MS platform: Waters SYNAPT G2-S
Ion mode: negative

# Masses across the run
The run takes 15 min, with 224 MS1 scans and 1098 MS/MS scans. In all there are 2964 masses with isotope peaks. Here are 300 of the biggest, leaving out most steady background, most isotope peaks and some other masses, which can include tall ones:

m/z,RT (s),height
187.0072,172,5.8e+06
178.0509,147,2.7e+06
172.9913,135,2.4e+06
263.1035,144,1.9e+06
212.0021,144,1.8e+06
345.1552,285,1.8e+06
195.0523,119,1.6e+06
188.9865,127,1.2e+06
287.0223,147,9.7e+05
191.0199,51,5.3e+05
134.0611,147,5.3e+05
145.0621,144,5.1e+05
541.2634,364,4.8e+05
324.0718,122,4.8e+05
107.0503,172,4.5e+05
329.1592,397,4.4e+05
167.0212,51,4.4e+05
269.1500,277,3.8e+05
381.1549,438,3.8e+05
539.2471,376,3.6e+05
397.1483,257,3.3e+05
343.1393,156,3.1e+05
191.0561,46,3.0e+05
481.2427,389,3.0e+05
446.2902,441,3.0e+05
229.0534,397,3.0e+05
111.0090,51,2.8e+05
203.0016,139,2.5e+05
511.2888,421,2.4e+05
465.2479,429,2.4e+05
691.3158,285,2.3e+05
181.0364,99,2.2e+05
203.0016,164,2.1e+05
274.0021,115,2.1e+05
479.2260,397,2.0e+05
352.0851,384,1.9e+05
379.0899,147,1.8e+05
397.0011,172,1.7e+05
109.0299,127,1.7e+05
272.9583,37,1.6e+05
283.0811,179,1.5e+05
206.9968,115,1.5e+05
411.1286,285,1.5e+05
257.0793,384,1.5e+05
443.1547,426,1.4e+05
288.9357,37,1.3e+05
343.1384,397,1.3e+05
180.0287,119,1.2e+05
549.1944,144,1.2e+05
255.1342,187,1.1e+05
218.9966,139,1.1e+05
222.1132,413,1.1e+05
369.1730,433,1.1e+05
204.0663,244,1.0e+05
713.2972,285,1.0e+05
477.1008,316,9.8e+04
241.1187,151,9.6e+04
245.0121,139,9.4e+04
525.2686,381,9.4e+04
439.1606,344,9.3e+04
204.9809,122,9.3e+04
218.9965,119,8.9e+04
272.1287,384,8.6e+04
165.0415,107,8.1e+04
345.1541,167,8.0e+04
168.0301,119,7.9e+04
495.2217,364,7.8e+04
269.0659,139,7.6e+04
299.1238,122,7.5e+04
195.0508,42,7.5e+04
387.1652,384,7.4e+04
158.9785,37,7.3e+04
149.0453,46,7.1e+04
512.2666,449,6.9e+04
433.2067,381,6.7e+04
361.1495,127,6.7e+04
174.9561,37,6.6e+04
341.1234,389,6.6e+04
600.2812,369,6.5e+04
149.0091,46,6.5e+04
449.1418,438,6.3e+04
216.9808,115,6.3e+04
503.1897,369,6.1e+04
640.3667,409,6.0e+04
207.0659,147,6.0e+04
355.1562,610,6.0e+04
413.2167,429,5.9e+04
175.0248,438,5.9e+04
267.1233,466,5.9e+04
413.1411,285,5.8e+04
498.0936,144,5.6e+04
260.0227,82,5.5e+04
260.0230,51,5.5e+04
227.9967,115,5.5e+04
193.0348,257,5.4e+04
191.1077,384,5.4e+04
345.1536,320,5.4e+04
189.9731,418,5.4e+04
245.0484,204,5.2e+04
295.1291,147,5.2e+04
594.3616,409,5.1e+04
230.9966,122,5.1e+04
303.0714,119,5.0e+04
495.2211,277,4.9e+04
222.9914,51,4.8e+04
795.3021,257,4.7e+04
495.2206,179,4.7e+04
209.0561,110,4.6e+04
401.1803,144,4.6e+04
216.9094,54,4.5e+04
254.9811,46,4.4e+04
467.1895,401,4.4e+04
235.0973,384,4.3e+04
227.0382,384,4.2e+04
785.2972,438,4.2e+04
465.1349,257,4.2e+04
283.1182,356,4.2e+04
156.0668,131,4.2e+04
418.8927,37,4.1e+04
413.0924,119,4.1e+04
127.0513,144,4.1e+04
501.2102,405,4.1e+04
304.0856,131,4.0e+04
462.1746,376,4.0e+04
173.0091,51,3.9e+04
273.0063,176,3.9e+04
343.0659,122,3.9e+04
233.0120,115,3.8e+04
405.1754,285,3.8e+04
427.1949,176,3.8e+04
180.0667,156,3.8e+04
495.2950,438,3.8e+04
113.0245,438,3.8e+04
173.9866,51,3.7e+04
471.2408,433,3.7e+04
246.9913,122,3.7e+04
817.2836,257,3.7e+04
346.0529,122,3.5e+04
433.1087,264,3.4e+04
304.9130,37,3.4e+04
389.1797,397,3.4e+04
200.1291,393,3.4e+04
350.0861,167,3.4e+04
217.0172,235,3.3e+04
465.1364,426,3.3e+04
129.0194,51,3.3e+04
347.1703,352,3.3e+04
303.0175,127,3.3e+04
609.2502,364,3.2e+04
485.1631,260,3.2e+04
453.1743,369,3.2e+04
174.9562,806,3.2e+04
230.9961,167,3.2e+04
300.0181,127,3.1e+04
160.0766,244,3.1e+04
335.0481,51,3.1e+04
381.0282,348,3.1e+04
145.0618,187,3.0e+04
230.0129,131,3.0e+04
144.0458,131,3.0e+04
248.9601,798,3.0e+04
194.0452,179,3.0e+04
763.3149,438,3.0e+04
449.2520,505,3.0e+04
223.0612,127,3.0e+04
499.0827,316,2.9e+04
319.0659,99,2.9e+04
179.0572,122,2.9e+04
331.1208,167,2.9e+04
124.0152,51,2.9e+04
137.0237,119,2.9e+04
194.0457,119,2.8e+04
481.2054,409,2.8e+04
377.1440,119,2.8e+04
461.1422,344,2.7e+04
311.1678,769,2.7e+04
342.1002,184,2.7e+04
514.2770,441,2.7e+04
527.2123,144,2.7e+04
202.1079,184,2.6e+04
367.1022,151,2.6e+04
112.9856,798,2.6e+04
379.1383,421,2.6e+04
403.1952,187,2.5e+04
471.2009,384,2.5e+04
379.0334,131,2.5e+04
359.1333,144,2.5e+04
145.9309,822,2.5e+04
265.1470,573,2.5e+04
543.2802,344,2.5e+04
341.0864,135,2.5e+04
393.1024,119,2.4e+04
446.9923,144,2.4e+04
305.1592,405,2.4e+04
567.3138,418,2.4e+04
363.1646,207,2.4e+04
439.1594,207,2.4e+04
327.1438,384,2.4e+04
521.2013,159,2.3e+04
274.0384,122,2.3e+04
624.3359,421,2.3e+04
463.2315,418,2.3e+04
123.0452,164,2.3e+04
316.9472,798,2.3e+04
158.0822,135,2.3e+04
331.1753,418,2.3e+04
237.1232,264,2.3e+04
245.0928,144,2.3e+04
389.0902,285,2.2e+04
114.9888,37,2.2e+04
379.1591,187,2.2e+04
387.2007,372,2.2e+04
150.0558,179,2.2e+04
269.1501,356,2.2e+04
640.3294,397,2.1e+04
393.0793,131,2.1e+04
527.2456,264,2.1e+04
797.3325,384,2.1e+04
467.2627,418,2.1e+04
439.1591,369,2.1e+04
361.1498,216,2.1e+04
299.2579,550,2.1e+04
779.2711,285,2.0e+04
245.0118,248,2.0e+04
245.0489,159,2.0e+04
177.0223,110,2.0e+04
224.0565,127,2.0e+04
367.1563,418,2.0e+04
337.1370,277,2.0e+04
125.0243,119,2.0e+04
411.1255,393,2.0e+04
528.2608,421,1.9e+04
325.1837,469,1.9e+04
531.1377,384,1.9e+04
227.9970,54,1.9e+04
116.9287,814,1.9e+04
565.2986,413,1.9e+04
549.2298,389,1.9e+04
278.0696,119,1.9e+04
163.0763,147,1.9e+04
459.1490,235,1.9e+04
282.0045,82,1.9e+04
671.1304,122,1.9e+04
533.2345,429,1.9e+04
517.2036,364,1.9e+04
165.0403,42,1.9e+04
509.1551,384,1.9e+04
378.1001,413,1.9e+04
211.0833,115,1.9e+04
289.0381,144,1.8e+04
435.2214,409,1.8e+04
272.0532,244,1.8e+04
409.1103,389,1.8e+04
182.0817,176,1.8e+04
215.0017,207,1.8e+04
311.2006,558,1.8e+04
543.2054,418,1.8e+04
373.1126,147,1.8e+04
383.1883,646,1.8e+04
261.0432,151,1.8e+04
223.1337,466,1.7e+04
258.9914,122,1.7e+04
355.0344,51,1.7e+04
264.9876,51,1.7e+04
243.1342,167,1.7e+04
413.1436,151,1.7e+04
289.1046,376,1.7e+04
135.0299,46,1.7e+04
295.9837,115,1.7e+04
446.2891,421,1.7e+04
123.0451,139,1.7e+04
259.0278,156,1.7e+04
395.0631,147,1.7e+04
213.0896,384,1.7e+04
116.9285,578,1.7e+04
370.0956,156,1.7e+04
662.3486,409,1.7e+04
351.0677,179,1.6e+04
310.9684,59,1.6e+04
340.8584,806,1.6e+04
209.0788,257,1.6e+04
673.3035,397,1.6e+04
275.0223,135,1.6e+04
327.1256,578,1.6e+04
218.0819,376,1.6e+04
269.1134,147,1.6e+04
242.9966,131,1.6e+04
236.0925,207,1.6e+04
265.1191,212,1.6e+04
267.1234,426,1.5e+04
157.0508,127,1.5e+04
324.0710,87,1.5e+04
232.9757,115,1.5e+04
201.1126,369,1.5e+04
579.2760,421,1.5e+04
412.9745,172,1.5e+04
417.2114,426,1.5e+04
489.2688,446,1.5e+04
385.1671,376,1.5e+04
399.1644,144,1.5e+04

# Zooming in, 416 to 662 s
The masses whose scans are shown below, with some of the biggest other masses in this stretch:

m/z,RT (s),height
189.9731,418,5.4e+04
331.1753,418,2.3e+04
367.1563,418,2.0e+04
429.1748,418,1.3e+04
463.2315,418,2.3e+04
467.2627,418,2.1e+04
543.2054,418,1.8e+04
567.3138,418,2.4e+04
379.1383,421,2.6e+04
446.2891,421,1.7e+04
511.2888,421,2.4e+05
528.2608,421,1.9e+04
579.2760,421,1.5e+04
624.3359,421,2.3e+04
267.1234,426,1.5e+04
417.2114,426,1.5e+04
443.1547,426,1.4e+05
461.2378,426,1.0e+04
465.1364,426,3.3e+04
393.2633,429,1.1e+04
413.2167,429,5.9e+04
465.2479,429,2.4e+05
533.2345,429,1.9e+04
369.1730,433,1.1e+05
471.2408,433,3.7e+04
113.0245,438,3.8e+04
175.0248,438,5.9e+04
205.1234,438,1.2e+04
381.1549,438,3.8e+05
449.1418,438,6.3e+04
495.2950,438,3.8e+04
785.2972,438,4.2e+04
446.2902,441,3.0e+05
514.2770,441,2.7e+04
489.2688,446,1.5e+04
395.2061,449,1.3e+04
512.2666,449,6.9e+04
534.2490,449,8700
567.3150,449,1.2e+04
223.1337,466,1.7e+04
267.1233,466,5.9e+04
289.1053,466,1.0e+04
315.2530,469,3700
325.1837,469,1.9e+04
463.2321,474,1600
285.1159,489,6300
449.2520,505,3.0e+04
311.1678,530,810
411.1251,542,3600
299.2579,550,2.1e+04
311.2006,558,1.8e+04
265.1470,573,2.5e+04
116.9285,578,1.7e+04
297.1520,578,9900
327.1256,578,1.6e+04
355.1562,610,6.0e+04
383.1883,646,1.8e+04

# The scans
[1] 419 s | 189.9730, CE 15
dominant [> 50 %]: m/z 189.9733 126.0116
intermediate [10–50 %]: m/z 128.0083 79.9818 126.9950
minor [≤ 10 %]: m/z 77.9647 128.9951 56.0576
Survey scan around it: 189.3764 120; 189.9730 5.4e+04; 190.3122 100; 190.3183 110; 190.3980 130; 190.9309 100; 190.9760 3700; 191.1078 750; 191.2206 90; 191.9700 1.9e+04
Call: Likely formula C6H6ClNO2S ([M-H]-, ion C6H5ClNO2S-). (p = 0.98). Class: Benzene and substituted derivatives.
Annotated peaks:
  189.9733 precursor
  126.9950 C6H4ClO- (HNOS lost)
  126.0116 C6H5ClN- (O2S lost)
Possible structures for C6H6ClNO2S [M-H]- (probability):
  0.17 4-Chlorobenzenesulfonamide, NS(=O)(=O)c1ccc(Cl)cc1
  0.83 something else

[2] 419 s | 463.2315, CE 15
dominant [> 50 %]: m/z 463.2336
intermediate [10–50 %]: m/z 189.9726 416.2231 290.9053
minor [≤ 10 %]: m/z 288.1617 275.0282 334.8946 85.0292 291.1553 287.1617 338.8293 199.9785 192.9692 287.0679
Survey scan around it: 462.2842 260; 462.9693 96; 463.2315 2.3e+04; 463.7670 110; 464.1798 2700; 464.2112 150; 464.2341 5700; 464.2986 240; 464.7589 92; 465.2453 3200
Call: Best ion formula, uncertain: C25H35O8-. This scan alone may not settle the call.

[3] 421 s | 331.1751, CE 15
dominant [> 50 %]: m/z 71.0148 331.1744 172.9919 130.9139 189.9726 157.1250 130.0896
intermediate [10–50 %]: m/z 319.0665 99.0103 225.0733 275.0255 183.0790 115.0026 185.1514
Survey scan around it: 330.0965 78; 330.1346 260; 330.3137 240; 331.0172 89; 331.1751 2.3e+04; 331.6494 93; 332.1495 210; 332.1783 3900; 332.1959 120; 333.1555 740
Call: No formula scored well. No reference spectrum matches.

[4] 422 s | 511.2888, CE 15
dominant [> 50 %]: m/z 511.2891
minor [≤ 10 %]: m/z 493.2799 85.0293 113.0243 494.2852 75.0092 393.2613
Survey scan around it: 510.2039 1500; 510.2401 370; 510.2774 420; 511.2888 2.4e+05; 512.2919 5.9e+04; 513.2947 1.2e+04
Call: Best ion formula, uncertain: C27H43O9-. The call may need more than this one scan. (p = 0.70).
Annotated peaks:
  511.2891 precursor
  493.2799 C27H41O8- (H2O lost)
  113.0243 C5H5O3-
  85.0293 C4H5O2-
  75.0092 C2H3O3-
Possible structures for C27H44O9 [M-H]- (probability):
  0.12 CC12CCC(O)CC1CCC1C2CCC2(C)C(C(CO)OC3OC(C(=O)O)C(O)C(O)C3O)CCC12
  0.06 Pregnanetriol 3a-O-b-glucuronide, CC(O)C1(O)CCC2C3CCC4CC(OC5OC(C(=O)O)C(O)C(O)C5O)CCC4(C)C3CCC21C
  0.04 CC(O)C1CCC2C3CC(OC4OC(C(=O)O)C(O)C(O)C4O)C4CC(O)CCC4(C)C3CCC12C
  0.04 CC(O)C1CCC2C3CC(O)C4CC(OC5OC(C(=O)O)C(O)C(O)C5O)CCC4(C)C3CCC12C
  0.74 something else

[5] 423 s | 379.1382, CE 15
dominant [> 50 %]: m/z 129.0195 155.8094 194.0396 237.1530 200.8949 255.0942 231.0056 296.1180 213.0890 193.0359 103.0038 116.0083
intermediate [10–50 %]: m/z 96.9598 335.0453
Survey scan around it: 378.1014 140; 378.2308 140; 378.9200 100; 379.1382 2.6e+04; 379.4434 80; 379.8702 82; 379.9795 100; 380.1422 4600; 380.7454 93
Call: Best ion formula, uncertain: C19H23O8-. This scan alone may not settle the call. Some main peaks are unassigned, so the spectrum may be mixed.

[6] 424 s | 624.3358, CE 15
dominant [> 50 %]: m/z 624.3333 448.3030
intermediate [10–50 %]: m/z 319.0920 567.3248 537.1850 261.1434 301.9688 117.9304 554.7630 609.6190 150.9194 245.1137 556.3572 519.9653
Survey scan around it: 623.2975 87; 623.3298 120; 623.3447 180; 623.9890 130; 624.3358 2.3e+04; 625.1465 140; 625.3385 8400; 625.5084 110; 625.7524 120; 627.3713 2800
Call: Mass differences fit C6H8O6 to 448.3030. No formula scored well. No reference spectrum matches.

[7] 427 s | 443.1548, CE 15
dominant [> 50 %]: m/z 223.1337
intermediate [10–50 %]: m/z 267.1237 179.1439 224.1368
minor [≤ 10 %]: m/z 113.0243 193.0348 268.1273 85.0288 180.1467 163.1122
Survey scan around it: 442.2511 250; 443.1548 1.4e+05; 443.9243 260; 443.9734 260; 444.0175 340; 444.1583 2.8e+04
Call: Best ion formula, uncertain: C20H27O11-. (p = 0.59).
Annotated peaks:
  267.1237 C14H19O5-
  223.1337 C13H19O3-
  193.0348 C6H9O7-
  179.1439 C12H19O-
  113.0243 C5H5O3-
  85.0288 C4H5O2-
Possible structures for C20H28O11 [M-H]- (probability):
  0.38 CC12CCC(C(=O)OC3OC(C(=O)O)C(O)C(O)C3O)C(CCC(=O)O)C1CCC2=O
  0.62 something else

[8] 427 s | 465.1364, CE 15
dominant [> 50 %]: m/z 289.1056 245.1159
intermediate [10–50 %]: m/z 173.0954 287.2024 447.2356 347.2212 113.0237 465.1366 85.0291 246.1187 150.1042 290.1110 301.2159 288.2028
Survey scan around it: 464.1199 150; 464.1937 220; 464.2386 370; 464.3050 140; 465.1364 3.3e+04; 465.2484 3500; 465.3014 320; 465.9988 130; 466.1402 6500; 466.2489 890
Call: Best ion formula, uncertain: C20H26NaO11-. This ion alone may not settle the call. (p = 0.76).
Annotated peaks:
  465.1366 precursor
  289.1056 C14H18NaO5-
  245.1159 C13H18NaO3-
  173.0954 C10H14NaO-
  113.0237 C5H5O3-
  85.0291 C4H5O2-

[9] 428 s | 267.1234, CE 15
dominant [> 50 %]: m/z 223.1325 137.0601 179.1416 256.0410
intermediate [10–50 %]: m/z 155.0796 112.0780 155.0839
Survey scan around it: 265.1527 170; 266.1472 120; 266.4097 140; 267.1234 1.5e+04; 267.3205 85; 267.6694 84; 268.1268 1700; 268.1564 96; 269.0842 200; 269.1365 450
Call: Elutes with scan 7, which has this ion among its fragments, so it may be a piece broken off in the ion source. Without that clue: Best ion formula, uncertain: C14H19O5-. Some main peaks are unassigned, so the spectrum may be mixed.

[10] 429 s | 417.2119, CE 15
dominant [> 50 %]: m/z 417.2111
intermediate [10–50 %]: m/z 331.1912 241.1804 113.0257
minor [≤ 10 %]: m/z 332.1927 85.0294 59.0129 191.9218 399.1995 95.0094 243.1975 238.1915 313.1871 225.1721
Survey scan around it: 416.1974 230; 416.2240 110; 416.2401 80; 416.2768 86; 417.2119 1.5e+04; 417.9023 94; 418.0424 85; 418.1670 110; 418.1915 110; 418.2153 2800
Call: Best ion formula, uncertain: C20H33O9-.

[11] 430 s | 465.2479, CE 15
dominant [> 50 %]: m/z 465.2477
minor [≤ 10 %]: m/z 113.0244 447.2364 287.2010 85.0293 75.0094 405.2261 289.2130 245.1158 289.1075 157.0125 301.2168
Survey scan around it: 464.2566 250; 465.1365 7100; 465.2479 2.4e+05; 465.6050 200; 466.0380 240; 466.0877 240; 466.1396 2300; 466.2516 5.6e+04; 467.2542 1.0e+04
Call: Formula C25H38O8, ion [M-H]-. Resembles Androsterone glucuronide (CC12CCC3C(CCC4CC(OC5OC(C(=O)O)C(O)C(O)C5O)CCC43C)C1CCC2=O) but not peak for peak; possibly an isomer.
Annotated peaks:
  465.2477 precursor
  447.2364 C25H35O7- (H2O lost)
  405.2261 C23H33O6- (C2H4O2 lost)
  113.0244 C5H5O3-
  85.0293 C4H5O2-
  75.0094 C2H3O3-

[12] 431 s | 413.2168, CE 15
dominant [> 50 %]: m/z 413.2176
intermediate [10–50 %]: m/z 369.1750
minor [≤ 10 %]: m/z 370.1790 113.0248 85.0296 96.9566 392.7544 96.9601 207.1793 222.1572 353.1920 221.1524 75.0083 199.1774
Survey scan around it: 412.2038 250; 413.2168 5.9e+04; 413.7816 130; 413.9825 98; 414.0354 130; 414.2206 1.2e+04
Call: Best ion formula, uncertain: C21H33O8-. This scan alone may not settle the call.

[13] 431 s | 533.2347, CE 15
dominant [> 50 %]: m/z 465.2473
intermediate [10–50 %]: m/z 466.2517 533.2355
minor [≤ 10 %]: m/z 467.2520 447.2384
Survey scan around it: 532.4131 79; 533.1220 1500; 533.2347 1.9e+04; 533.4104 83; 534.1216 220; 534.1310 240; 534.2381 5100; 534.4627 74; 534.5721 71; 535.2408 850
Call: Appears at about the same time as scan 11, and the two masses fit one molecule, C25H38O8, as [M-H]- there and [M-H+HCOONa]- here. [M-H+HCOONa]- of C25H38O8; a weak lead is Androsterone glucuronide, CC12CCC3C(CCC4CC(OC5OC(C(=O)O)C(O)C(O)C5O)CCC43C)C1CCC2=O or something close to it. (p = 0.51) Class: Steroids and steroid derivatives. This ion alone may not settle the call.

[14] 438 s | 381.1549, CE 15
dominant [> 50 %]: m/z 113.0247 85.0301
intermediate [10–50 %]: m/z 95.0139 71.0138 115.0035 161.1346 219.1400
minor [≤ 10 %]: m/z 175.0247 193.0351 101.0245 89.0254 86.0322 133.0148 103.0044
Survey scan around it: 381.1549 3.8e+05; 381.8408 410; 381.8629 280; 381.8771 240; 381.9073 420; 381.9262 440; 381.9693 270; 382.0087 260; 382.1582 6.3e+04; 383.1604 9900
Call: Likely formula C19H26O8 ([M-H]-, ion C19H25O8-). (p = 0.97).
Annotated peaks:
  219.1400 C14H19O2-
  193.0351 C6H9O7-
  175.0247 C6H7O6-
  161.1346 C12H17-
  133.0148 C4H5O5-
  115.0035 C4H3O4-
  113.0247 C5H5O3-
  103.0044 C3H3O4-
  101.0245 C4H5O3-
  95.0139 C5H3O2-
  89.0254 C3H5O3-
  85.0301 C4H5O2-
  71.0138 C3H3O2-
Possible structures for C19H26O8 [M-H]- (probability):
  0.50 CC(C)Cc1ccc(C(C)C(=O)OC2OC(C(=O)O)C(O)C(O)C2O)cc1
  0.50 something else

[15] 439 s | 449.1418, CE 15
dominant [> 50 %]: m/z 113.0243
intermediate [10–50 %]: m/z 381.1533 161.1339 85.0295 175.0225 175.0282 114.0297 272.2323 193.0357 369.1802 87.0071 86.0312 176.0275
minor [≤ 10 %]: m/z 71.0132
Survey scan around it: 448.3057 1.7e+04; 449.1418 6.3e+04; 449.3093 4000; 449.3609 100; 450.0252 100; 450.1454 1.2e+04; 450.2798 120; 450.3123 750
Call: Appears at about the same time as scan 14, and together they fit one molecule, C19H26O8, as [M-H]- there and [M-H+HCOONa]- here. So this ion is probably C20H26NaO10-.
Annotated peaks:
  193.0357 C6H9O7-
  175.0225 C4H8NaO6-
  161.1339 C12H17-
  113.0243 C5H5O3-
  87.0071 CH4NaO3-
  85.0295 C4H5O2-
  71.0132 C3H3O2-

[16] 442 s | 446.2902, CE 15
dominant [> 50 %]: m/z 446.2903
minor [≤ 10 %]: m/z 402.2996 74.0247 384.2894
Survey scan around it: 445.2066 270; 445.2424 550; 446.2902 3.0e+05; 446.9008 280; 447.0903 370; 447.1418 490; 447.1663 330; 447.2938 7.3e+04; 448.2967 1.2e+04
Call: Likely formula C26H41NO5 ([M-H]-, ion C26H40NO5-). (p = 0.95).
Annotated peaks:
  446.2903 precursor
  402.2996 C25H40NO3- (CO2 lost)
  384.2894 C25H38NO2- (CH2O3 lost)
  74.0247 C2H4NO2-
Possible structures for C26H41NO5 [M-H]- (probability):
  0.08 7-oxo-glycolithocholate, CC(CCC(=O)NCC(=O)O)C1CCC2C3C(=O)CC4CC(O)CCC4(C)C3CCC12C
  0.03 CC(CCC(=O)NCC(=O)O)C1CCC2C3CCC4CC(=O)CCC4(C)C3CC(O)C12C (in silico)
  0.89 something else

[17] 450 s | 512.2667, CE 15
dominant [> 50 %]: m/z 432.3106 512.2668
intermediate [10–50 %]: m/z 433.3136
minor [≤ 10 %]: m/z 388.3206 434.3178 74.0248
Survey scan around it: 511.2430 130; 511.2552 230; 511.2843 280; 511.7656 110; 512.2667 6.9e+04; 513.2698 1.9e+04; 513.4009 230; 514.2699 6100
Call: C26H43NO7S, seen as [M-H]-; assigned to Sulfoglycolithocholic acid, CC(CCC(=O)NCC(=O)O)C1CCC2C3CCC4CC(OS(=O)(=O)O)CCC4(C)C3CCC12C. (p = 0.91).
Annotated peaks:
  512.2668 precursor
  432.3106 C26H42NO4- (SO3 lost)
  388.3206 C25H42NO2-
Possible structures for C26H43NO7S [M-H]- (probability):
  0.91 Sulfoglycolithocholic acid, CC(CCC(=O)NCC(=O)O)C1CCC2C3CCC4CC(OS(=O)(=O)O)CCC4(C)C3CCC12C
  0.09 something else

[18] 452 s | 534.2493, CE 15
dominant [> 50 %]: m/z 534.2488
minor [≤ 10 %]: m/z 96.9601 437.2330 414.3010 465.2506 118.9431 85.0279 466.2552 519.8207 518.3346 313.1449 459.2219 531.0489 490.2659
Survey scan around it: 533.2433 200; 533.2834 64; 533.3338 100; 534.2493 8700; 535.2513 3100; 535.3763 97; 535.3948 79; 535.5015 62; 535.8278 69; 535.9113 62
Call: Appears at about the same time as scan 17, and together they fit one molecule, C26H43NO7S, as [M-H]- there and [M+Na-2H]- here. The ion is then C26H41NNaO7S-.
Annotated peaks:
  534.2488 precursor
  414.3010 C24H41NNaO3-
  96.9601 HO4S-
  85.0279 C2H6NaO2-

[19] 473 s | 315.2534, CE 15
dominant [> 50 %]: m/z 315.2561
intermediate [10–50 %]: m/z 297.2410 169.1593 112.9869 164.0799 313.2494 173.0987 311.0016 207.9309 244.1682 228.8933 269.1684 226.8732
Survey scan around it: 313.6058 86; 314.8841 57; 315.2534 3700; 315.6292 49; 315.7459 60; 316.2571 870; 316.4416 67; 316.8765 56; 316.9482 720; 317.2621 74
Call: Best ion formula, uncertain: C18H35O4-.

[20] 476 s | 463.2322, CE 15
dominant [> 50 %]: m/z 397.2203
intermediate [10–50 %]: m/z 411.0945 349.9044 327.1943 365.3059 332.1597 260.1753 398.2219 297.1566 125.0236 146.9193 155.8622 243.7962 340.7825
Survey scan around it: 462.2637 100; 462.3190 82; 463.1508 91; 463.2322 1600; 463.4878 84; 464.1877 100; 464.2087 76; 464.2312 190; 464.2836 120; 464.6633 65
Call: Best ion formula, uncertain: C25H35O8-. This ion alone may not settle the call. Some main peaks are unassigned, so the spectrum may be mixed.

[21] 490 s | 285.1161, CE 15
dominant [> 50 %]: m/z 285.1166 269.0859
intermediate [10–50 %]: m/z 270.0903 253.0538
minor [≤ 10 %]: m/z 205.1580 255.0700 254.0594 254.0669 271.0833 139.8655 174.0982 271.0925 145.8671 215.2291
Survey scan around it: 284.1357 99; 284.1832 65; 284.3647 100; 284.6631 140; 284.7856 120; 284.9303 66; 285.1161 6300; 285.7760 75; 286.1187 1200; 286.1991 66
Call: Best ion formula, uncertain: C14H21O4S-. This scan alone may not settle the call. (p = 0.73).
Annotated peaks:
  285.1166 precursor
  269.0859 C13H17O4S- (CH4 lost)
  255.0700 C12H15O4S- (C2H6 lost)
Possible structures for C14H22O4S [M-H]- (probability):
  0.32 3,5-ditert-butyl-4-hydroxybenzenesulfonic acid, CC(C)(C)c1cc(S(=O)(=O)O)cc(C(C)(C)C)c1O
  0.68 something else

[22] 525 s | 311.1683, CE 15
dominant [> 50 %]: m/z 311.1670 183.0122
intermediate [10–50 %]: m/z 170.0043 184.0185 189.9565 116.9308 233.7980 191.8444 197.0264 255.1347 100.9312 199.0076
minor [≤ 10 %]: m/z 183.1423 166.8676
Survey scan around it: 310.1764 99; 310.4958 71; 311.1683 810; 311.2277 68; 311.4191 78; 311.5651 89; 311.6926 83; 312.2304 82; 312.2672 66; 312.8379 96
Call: Likely formula C17H28O3S ([M-H]-, ion C17H27O3S-). The spectrum may be mixed.

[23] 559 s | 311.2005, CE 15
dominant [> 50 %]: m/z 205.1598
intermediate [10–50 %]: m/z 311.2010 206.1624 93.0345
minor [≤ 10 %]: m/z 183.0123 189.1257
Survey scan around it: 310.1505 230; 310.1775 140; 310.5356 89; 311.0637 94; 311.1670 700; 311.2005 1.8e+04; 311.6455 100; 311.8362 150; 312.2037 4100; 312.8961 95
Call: Likely formula C21H28O2 ([M-H]-, ion C21H27O2-). (p = 0.98).
Annotated peaks:
  311.2010 precursor
  205.1598 C14H21O-
  93.0345 C6H5O-
Possible structures for C21H28O2 [M-H]- (probability):
  0.14 CC(C)(C)c1cc(Cc2ccccc2O)c(O)c(C(C)(C)C)c1 (in silico)
  0.09 2,6-ditert-butyl-4-[(2-hydroxyphenyl)methyl]phenol, CC(C)(C)c1cc(Cc2ccccc2O)cc(C(C)(C)C)c1O
  0.77 something else

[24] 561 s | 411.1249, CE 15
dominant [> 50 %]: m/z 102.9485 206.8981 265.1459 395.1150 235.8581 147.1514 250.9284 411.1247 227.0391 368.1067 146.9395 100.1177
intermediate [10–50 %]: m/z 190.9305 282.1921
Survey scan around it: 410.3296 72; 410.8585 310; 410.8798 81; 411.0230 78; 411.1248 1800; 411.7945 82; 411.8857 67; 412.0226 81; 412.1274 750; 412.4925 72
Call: No formula scored well. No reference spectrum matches.

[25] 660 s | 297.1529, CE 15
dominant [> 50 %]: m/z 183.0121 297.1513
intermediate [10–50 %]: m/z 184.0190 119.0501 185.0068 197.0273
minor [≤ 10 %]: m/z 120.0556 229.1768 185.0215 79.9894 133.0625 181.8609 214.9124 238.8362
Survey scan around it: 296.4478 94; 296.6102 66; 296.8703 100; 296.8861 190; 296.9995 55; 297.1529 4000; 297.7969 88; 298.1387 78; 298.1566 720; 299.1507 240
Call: Likely formula C16H26O3S ([M-H]-, ion C16H25O3S-). (p = 0.95).
Annotated peaks:
  297.1513 precursor
  197.0273 C9H9O3S-
  183.0121 C8H7O3S-
  119.0501 C8H7O-
Possible structures for C16H26O3S [M-H]- (probability):
  0.13 4-decan-5-ylbenzenesulfonic acid, CCCCCC(CCCC)c1ccc(S(=O)(=O)O)cc1
  0.04 4-decan-3-ylbenzenesulfonic acid, CCCCCCCC(CC)c1ccc(S(=O)(=O)O)cc1
  0.04 C10-LAS, CCCCCCC(CCC)c1ccc(S(=O)(=O)O)cc1
  0.79 something else

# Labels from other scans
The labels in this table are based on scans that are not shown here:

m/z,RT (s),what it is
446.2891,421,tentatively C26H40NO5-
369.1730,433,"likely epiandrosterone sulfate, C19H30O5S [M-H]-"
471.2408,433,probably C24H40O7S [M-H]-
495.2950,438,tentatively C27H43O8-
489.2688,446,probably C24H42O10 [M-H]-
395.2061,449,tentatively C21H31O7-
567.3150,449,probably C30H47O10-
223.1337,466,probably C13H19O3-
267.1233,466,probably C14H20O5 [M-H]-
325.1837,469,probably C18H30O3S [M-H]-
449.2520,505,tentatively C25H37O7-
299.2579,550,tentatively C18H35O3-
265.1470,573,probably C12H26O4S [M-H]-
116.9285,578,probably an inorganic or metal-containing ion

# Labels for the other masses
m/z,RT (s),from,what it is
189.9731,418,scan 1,probably C6H6ClNO2S [M-H]-
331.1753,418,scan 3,unknown
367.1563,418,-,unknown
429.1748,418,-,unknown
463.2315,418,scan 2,tentatively C25H35O8-
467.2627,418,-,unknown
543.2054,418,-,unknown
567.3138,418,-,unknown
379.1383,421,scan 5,tentatively C19H23O8- (the spectrum may be mixed)
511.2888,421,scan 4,tentatively C27H43O9-
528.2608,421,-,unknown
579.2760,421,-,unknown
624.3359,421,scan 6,unknown
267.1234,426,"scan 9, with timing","C14H19O5-, probably an in-source fragment of the molecule that gives 443.1547 (tentatively C20H27O11-)"
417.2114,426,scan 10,tentatively C20H33O9-
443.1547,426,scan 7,tentatively C20H27O11-
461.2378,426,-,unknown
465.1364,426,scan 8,tentatively C20H26NaO11-
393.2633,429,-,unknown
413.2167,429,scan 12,tentatively C21H33O8-
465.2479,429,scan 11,"tentatively Androsterone glucuronide or an isomer, C25H38O8 [M-H]-"
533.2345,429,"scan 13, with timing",probably [M-H+HCOONa]- of the molecule that gives 465.2479 (tentatively Androsterone glucuronide or an isomer)
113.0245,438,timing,probably an in-source fragment of the molecule that gives 381.1549 (C19H26O8)
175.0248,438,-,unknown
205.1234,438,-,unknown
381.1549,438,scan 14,probably C19H26O8 [M-H]-
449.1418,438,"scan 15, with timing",probably [M-H+HCOONa]- of the molecule that gives 381.1549 (C19H26O8)
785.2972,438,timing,probably [2M+Na-2H]- of the molecule that gives 381.1549 (C19H26O8)
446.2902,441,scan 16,probably C26H41NO5 [M-H]-
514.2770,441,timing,probably [M-H+HCOONa]- of the molecule that gives 446.2902 (C26H41NO5)
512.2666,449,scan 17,"Sulfoglycolithocholic acid, C26H43NO7S [M-H]-"
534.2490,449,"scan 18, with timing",probably [M+Na-2H]- of the molecule that gives 512.2666 (Sulfoglycolithocholic acid)
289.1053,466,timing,probably [M+Na-2H]- of the molecule that gives 267.1233 (C14H20O5)
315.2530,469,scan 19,tentatively C18H35O4-
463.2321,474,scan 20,tentatively C25H35O8- (the spectrum may be mixed)
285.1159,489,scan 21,tentatively C14H21O4S-
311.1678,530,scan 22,probably C17H28O3S [M-H]- (the spectrum may be mixed)
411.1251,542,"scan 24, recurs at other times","unknown (perhaps background, or a peak's tail)"
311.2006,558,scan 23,probably C21H28O2 [M-H]-
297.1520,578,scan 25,probably C16H26O3S [M-H]-
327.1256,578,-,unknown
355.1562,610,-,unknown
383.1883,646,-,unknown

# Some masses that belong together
- At 429 s, 2 masses probably come from one molecule, tentatively Androsterone glucuronide or an isomer (C25H38O8): 465.2479 [M-H]- and 533.2345 [M-H+HCOONa]-.
- At 438 s, 4 masses probably come from one molecule, C19H26O8: 381.1549 [M-H]-, 449.1418 [M-H+HCOONa]-, 785.2972 [2M+Na-2H]- and 113.0245 fragment.
- At 441 s, 2 masses probably come from one molecule, C26H41NO5: 446.2902 [M-H]- and 514.2770 [M-H+HCOONa]-.
- At 449 s, 2 masses probably come from one molecule, Sulfoglycolithocholic acid (C26H43NO7S): 512.2666 [M-H]- and 534.2490 [M+Na-2H]-.
- At 466 s, 2 masses probably come from one molecule, C14H20O5: 267.1233 [M-H]- and 289.1053 [M+Na-2H]-.